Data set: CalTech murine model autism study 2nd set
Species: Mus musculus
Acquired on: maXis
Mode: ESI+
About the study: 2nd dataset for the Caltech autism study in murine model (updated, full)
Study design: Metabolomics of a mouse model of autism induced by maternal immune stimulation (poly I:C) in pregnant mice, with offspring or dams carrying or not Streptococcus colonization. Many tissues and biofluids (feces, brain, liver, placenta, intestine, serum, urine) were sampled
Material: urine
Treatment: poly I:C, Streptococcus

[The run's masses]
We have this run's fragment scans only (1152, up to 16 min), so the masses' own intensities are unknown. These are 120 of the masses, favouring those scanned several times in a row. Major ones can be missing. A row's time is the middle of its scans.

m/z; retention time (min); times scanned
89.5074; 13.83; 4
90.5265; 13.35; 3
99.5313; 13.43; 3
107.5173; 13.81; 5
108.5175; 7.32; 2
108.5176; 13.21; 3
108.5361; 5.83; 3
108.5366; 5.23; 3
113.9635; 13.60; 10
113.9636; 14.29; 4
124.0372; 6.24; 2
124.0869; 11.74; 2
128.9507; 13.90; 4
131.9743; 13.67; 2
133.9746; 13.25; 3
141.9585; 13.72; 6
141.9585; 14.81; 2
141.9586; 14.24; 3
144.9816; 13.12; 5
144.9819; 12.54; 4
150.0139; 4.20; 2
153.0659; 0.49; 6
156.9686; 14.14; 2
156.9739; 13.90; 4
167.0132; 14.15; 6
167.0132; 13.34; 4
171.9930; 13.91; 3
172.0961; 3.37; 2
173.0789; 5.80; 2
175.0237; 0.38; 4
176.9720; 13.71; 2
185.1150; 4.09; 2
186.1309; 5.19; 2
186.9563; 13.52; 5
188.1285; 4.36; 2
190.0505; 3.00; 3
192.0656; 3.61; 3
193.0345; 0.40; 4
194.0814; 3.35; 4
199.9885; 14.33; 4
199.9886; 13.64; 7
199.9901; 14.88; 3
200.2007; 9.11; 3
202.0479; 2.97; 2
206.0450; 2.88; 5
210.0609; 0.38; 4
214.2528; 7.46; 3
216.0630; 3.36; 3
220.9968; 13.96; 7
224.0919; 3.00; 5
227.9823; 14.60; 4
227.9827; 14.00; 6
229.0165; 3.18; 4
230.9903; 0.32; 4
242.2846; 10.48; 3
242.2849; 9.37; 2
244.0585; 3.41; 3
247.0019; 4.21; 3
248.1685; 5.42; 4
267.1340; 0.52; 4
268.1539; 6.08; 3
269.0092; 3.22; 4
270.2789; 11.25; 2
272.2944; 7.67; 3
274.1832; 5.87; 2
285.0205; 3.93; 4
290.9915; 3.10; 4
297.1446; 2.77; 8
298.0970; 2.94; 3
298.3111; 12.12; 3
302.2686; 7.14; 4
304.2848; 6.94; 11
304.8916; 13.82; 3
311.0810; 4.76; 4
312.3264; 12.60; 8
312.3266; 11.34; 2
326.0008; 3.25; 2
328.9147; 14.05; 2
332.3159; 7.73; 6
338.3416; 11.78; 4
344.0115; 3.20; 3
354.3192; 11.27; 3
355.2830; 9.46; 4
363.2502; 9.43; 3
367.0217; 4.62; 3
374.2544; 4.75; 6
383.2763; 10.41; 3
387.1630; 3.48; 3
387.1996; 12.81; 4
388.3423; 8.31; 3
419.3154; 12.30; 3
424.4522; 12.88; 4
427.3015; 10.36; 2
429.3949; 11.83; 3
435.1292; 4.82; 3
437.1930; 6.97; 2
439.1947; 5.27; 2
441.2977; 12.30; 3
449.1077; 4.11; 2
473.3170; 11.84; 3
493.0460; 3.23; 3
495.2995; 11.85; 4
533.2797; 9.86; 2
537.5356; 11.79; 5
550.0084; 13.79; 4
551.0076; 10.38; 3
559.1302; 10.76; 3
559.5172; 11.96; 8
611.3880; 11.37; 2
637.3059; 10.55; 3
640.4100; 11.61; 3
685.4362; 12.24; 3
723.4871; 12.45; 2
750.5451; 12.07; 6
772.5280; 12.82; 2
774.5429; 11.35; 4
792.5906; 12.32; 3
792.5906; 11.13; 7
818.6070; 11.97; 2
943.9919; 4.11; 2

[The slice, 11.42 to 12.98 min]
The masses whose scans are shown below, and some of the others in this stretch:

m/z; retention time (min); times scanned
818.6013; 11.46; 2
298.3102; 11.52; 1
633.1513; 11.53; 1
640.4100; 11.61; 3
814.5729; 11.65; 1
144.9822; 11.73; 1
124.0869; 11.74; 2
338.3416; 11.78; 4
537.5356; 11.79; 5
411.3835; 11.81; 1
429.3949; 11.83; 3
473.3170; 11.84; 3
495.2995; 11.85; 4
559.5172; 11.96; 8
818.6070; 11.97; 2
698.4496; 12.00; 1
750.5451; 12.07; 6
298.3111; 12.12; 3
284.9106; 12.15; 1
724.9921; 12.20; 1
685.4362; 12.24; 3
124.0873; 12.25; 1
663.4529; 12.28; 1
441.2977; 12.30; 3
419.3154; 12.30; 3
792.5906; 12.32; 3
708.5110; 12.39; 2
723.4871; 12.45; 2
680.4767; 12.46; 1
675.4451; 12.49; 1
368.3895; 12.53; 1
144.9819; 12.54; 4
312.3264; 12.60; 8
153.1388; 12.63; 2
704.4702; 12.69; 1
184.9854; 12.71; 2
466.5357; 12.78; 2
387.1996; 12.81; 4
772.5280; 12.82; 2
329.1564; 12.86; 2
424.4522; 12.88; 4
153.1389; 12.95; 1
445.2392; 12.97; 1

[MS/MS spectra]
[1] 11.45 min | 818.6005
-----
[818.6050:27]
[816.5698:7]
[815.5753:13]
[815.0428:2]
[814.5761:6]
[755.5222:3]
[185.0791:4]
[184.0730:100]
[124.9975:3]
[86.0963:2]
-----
Ion C48H85NO7P+, likely [M+H]+ of C48H84NO7P; structure open. Confidence 0.73. Class: Glycerophospholipids.
Assigned peaks: 184.0730 C5H15NO4P+ | 818.6050 precursor

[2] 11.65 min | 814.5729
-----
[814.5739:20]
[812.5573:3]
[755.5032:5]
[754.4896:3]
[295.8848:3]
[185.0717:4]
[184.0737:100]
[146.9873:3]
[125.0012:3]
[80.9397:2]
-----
Tentative composition C48H81NO7P+. Another ion of the same compound would help confirm this. Confidence 0.53.
Assigned peaks: 184.0737 C5H15NO4P+ | 755.5032 C45H72O7P+ (C3H9N lost) | 814.5739 precursor

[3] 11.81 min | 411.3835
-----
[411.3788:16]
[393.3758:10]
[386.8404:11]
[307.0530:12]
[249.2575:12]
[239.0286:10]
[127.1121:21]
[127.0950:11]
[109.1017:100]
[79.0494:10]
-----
Composition C26H51O3+; not identified further. Confidence 0.92. Class: Fatty Acyls.
Assigned peaks: 109.1017 C8H13+ | 127.1121 C8H15O+ | 249.2575 C18H33+ | 393.3758 C26H49O2+ (H2O lost)
Possible structures for C26H50O3 [M+H]+ (probability): 4-(oxolan-2-yl)butan-2-yl octadecanoate, CCCCCCCCCCCCCCCCCC(=O)OC(C)CCC1CCCO1, p=0.09 | 6-(oxiran-2-yl)hexyl octadecanoate, CCCCCCCCCCCCCCCCCC(=O)OCCCCCCC1CO1, p=0.03 | something else, p=0.88

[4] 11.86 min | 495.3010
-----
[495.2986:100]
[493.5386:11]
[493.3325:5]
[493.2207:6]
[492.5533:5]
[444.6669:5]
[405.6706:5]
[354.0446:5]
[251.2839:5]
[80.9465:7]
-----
Composition C29H45NaO3P+; not identified further. Another ion of the same compound would help confirm this.

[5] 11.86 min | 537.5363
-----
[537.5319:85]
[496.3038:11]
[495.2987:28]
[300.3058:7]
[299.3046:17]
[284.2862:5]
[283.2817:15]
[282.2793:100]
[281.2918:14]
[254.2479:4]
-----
Ion C34H69N2O2+, likely [M+H]+ of C34H68N2O2; structure open. Confidence 0.74.
Assigned peaks: 254.2479 C16H32NO+ | 282.2793 C18H36NO+ | 299.3046 C18H39N2O+ | 537.5319 precursor
Possible structures for C34H68N2O2 [M+H]+ (probability): N-[2-(hexadecanoylamino)ethyl]hexadecanamide, CCCCCCCCCCCCCCCC(=O)NCCNC(=O)CCCCCCCCCCCCCCC, p=0.38 | 2-hexyl-N-[2-(2-hexyldecanoylamino)ethyl]decanamide, CCCCCCCCC(CCCCCC)C(=O)NCCNC(=O)C(CCCCCC)CCCCCCCC, p=0.04 | something else, p=0.58

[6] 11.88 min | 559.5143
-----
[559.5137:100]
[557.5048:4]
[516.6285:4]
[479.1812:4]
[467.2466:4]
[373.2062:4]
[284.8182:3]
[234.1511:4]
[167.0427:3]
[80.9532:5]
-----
Tentative composition C34H68N2NaO2+. Another ion of the same compound would help confirm this.

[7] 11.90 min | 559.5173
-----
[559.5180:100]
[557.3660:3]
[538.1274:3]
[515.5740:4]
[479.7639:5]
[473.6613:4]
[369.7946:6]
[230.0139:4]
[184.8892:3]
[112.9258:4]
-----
Tentative composition C34H68N2NaO2+. Another ion of the same compound would help confirm this.

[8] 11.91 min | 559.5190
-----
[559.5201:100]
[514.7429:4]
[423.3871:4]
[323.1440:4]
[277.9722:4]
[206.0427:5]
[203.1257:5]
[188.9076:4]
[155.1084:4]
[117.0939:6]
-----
Tentative composition C34H68N2NaO2+. Another ion of the same compound would help confirm this.

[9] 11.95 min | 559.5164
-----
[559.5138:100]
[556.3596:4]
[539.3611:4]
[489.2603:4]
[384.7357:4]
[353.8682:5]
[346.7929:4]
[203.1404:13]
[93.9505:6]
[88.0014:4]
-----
Composition C34H68N2NaO2+; not identified further. Another ion of the same compound would help confirm this.

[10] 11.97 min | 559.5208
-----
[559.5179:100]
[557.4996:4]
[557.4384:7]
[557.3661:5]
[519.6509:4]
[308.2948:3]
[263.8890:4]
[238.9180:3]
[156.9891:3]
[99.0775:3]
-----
Tentative composition C34H68N2NaO2+. Another ion of the same compound would help confirm this.

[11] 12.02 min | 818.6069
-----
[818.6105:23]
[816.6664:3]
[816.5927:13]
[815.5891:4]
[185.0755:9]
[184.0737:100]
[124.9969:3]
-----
ether phosphatidylcholine; PC O-40:7; C48H84NO7P; [M+H]+.
Assigned peaks: 184.0737 C5H15NO4P+ | 818.6105 precursor

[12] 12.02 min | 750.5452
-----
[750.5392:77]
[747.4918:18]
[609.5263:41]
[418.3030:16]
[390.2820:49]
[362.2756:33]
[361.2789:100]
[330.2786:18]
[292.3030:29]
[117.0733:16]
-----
Ion C43H77NO7P+, likely [M+H]+ of C43H76NO7P; structure open. Confidence 0.84.
Assigned peaks: 330.2786 C22H36NO+ | 361.2789 C26H35N+• | 390.2820 C27H36NO+ | 609.5263 C41H69O3+ | 750.5392 precursor

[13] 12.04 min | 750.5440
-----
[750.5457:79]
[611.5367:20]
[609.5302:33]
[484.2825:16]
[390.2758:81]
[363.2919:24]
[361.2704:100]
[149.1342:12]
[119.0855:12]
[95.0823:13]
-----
Composition C43H77NO7P+; not identified further.

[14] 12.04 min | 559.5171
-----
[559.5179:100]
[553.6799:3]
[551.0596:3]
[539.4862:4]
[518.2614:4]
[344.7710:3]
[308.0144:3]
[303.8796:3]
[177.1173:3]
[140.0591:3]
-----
Tentative composition C34H68N2NaO2+. Another ion of the same compound would help confirm this.

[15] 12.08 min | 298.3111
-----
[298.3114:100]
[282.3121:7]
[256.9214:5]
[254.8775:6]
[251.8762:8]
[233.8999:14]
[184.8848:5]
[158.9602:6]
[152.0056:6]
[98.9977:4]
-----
Tentative composition C19H40NO+.

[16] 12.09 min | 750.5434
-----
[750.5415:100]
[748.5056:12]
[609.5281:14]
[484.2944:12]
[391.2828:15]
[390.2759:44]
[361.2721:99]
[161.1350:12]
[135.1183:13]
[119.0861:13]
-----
Composition C43H77NO7P+; not identified further. Confidence 0.99.
Assigned peaks: 119.0861 C9H11+ | 135.1183 C10H15+ | 361.2721 C23H37O3+ | 390.2759 C20H41NO4P+ | 391.2828 C24H39O4+ | 484.2944 C26H45O6P+• | 609.5281 C41H69O3+ | 750.5415 precursor

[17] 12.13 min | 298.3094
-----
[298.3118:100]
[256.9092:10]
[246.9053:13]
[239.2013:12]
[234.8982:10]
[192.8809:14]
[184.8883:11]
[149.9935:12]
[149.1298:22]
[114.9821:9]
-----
Composition C19H40NO+; not identified further. This scan alone may not settle the call.

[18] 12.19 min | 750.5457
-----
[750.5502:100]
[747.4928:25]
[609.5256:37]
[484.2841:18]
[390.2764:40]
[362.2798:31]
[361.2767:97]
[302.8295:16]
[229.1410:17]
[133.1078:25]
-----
Probably PE O-38:6, C43H76NO7P, as [M+H]+.

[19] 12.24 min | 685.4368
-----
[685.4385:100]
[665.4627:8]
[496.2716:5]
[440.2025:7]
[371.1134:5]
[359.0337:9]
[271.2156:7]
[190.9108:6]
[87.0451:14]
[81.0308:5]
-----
Composition C42H63NaO4P+; not identified further. Another ion of the same compound would help confirm this.

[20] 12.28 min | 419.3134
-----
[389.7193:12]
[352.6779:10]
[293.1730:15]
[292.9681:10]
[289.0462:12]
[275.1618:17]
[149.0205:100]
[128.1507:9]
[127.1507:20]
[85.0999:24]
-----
Composition C26H43O4+; not identified further. This scan alone may not settle the call. Much of the strong signal is not assigned to this ion.

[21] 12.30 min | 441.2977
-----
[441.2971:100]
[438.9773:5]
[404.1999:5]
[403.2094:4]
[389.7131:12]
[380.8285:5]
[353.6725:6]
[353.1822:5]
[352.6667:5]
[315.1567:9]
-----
Tentative composition C26H42NaO4+. Another ion of the same compound would help confirm this.

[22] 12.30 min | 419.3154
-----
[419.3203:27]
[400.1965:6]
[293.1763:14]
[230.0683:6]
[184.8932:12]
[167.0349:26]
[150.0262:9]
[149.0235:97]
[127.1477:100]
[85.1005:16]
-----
Composition C26H43O4+; not identified further. This scan alone may not settle the call. Confidence 0.96.
Assigned peaks: 85.1005 C6H13+ | 127.1477 C9H19+ | 149.0235 C8H5O3+ | 167.0349 C8H7O4+ | 293.1763 C17H25O4+ | 419.3203 precursor

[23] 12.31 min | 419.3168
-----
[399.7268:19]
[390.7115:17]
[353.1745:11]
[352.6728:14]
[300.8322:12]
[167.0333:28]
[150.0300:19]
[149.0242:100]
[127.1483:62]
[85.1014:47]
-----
Composition C26H43O4+; not identified further. Confidence 0.99.
Assigned peaks: 85.1014 C6H13+ | 127.1483 C9H19+ | 149.0242 C8H5O3+ | 167.0333 C8H7O4+
Possible structures for C26H42O4 [M+H]+ (probability): Diisononyl phthalate, CC(C)CCCCCCOC(=O)c1ccccc1C(=O)OCCCCCCC(C)C, p=0.19 | Octyl decyl phthalate, CCCCCCCCCCOC(=O)c1ccccc1C(=O)OCCCCCCCC, p=0.05 | bis(4,5-dimethylheptyl) benzene-1,2-dicarboxylate, CCC(C)C(C)CCCOC(=O)c1ccccc1C(=O)OCCCC(C)C(C)CC, p=0.05 | Bis(3,5,5-trimethylhexyl) phthalate, CC(CCOC(=O)c1ccccc1C(=O)OCCC(C)CC(C)(C)C)CC(C)(C)C, p=0.04 | bis(4,5,5-trimethylhexyl) benzene-1,2-dicarboxylate, CC(CCCOC(=O)c1ccccc1C(=O)OCCCC(C)C(C)(C)C)C(C)(C)C, p=0.03 | something else, p=0.64

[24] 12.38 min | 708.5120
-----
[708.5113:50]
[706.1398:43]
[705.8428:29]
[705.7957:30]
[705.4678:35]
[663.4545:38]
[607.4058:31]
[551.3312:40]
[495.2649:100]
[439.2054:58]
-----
Mass differences fit C2H7N to 663.4545. No confident formula. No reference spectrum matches.

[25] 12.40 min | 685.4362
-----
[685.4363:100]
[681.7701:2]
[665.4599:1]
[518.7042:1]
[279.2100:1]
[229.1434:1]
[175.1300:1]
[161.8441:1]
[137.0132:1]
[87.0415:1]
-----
Tentative composition C42H63NaO4P+. Another ion of the same compound would help confirm this.

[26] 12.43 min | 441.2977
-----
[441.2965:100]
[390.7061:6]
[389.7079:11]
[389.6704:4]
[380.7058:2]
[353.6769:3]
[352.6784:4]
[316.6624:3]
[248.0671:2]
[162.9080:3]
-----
Tentative composition C26H42NaO4+. Another ion of the same compound would help confirm this.

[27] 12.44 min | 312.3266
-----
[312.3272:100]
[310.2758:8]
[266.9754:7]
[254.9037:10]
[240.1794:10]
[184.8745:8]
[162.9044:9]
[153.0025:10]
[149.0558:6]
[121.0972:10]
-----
Tentative composition C20H42NO+. This scan alone may not settle the call.

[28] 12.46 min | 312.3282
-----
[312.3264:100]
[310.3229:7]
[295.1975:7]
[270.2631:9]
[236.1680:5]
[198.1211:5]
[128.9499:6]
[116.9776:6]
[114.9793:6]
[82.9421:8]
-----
Tentative composition C20H42NO+. This scan alone may not settle the call.

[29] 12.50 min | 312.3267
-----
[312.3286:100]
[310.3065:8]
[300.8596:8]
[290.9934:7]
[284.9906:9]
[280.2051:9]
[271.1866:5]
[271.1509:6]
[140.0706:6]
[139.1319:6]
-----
Tentative composition C20H42NO+. This scan alone may not settle the call.

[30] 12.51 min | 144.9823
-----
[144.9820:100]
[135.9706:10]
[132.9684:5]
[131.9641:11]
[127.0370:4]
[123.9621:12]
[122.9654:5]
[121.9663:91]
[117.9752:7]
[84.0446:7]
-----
Reads as inorganic or metal-containing ion. Confidence 0.80.

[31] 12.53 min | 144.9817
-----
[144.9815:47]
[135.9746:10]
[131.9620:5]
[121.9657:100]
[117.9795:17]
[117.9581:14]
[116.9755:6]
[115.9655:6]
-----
Tentative composition C2H7ClO3P+. This scan alone may not settle the call. Much of the strong signal is not assigned to this ion.

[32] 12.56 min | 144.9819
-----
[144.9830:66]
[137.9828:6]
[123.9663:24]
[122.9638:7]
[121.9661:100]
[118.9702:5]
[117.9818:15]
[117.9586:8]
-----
Reads as inorganic or metal-containing ion. Confidence 0.80.

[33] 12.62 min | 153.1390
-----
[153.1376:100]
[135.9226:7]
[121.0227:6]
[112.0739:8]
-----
Tentative composition C9H17N2+.

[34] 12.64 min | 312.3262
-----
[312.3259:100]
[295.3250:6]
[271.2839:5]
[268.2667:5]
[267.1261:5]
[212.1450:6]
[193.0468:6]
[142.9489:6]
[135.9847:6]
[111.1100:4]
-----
Tentative composition C20H42NO+. This scan alone may not settle the call.

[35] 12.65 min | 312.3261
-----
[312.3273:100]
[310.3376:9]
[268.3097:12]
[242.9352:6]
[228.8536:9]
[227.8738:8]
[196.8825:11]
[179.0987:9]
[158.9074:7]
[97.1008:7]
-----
Tentative composition C20H42NO+. This scan alone may not settle the call.

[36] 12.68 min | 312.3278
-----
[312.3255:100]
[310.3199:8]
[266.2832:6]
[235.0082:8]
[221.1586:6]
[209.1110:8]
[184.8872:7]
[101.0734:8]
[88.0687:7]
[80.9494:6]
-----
Tentative composition C20H42NO+. This scan alone may not settle the call.

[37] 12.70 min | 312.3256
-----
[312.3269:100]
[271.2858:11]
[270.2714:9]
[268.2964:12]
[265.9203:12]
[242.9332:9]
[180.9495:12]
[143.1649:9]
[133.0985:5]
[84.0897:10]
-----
Tentative composition C20H42NO+. This scan alone may not settle the call.

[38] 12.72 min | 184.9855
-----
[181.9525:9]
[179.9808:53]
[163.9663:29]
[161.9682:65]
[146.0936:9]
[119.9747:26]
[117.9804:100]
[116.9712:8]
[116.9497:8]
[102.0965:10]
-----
Reads as inorganic or metal-containing ion. Confidence 0.80.

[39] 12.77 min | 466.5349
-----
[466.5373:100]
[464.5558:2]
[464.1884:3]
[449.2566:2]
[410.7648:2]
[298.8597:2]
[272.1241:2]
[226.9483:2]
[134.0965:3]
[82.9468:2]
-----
Tentative composition C32H68N+.

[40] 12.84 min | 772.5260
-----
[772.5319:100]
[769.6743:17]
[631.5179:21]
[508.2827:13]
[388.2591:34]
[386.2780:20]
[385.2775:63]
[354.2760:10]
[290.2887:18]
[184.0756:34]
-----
Composition C45H75NO7P+; not identified further. Confidence 0.97.
Assigned peaks: 184.0756 C12H10NO+ | 354.2760 C17H41NO4P+ | 388.2591 C20H39NO4P+ | 508.2827 C27H43NO6P+ | 772.5319 precursor

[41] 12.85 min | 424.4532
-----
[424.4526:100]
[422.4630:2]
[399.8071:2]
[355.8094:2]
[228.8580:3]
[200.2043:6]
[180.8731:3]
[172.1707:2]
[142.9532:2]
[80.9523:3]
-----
No confident formula. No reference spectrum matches.

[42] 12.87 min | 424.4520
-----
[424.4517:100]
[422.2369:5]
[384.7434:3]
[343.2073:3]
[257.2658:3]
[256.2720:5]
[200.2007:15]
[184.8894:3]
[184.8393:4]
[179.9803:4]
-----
Tentative composition C28H58NO+.

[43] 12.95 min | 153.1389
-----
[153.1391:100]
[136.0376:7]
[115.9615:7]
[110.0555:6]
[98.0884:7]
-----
Tentative composition C9H17N2+.

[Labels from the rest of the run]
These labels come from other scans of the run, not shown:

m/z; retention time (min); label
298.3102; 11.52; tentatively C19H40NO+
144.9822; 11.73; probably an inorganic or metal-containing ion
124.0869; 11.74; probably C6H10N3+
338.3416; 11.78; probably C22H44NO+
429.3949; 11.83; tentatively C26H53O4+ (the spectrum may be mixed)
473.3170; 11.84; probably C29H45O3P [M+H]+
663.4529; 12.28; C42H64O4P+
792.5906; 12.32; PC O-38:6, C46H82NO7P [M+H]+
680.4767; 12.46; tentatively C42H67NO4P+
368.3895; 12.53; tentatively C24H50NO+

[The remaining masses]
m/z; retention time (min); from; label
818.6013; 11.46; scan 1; probably C48H84NO7P [M+H]+
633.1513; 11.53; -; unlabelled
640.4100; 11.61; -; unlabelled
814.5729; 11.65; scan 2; tentatively C48H81NO7P+
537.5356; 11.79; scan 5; probably C34H68N2O2 [M+H]+
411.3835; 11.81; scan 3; C26H51O3+
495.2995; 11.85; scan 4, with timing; probably [M+Na]+ of the molecule that gives 473.3170 (C29H45O3P)
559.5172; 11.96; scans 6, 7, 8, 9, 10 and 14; tentatively C34H68N2NaO2+
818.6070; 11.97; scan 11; PC O-40:7, C48H84NO7P [M+H]+
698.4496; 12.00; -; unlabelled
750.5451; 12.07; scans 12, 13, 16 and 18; likely PE O-38:6, C43H76NO7P [M+H]+
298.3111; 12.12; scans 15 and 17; tentatively C19H40NO+
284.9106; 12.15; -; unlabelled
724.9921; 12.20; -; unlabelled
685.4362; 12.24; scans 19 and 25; probably C42H63NaO4P+
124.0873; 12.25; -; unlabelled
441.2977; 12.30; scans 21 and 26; tentatively C26H42NaO4+
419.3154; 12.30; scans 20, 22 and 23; probably C26H43O4+ (the spectrum may be mixed)
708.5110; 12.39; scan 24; unlabelled
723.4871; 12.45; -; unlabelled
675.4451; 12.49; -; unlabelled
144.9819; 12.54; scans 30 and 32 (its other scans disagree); probably an inorganic or metal-containing ion
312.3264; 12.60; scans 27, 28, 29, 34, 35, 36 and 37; tentatively C20H42NO+
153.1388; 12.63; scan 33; tentatively C9H17N2+
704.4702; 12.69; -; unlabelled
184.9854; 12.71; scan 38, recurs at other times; probably an inorganic or metal-containing ion (perhaps background, or a peak's tail)
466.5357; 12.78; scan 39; tentatively C32H68N+
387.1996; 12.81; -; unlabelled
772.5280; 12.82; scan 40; C45H75NO7P+
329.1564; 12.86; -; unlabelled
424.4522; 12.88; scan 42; tentatively C28H58NO+
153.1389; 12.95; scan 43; tentatively C9H17N2+
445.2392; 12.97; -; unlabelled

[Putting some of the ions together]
- At 11.84 min, 2 masses probably come from one molecule, C29H45O3P: 473.3170 [M+H]+ and 495.2995 [M+Na]+.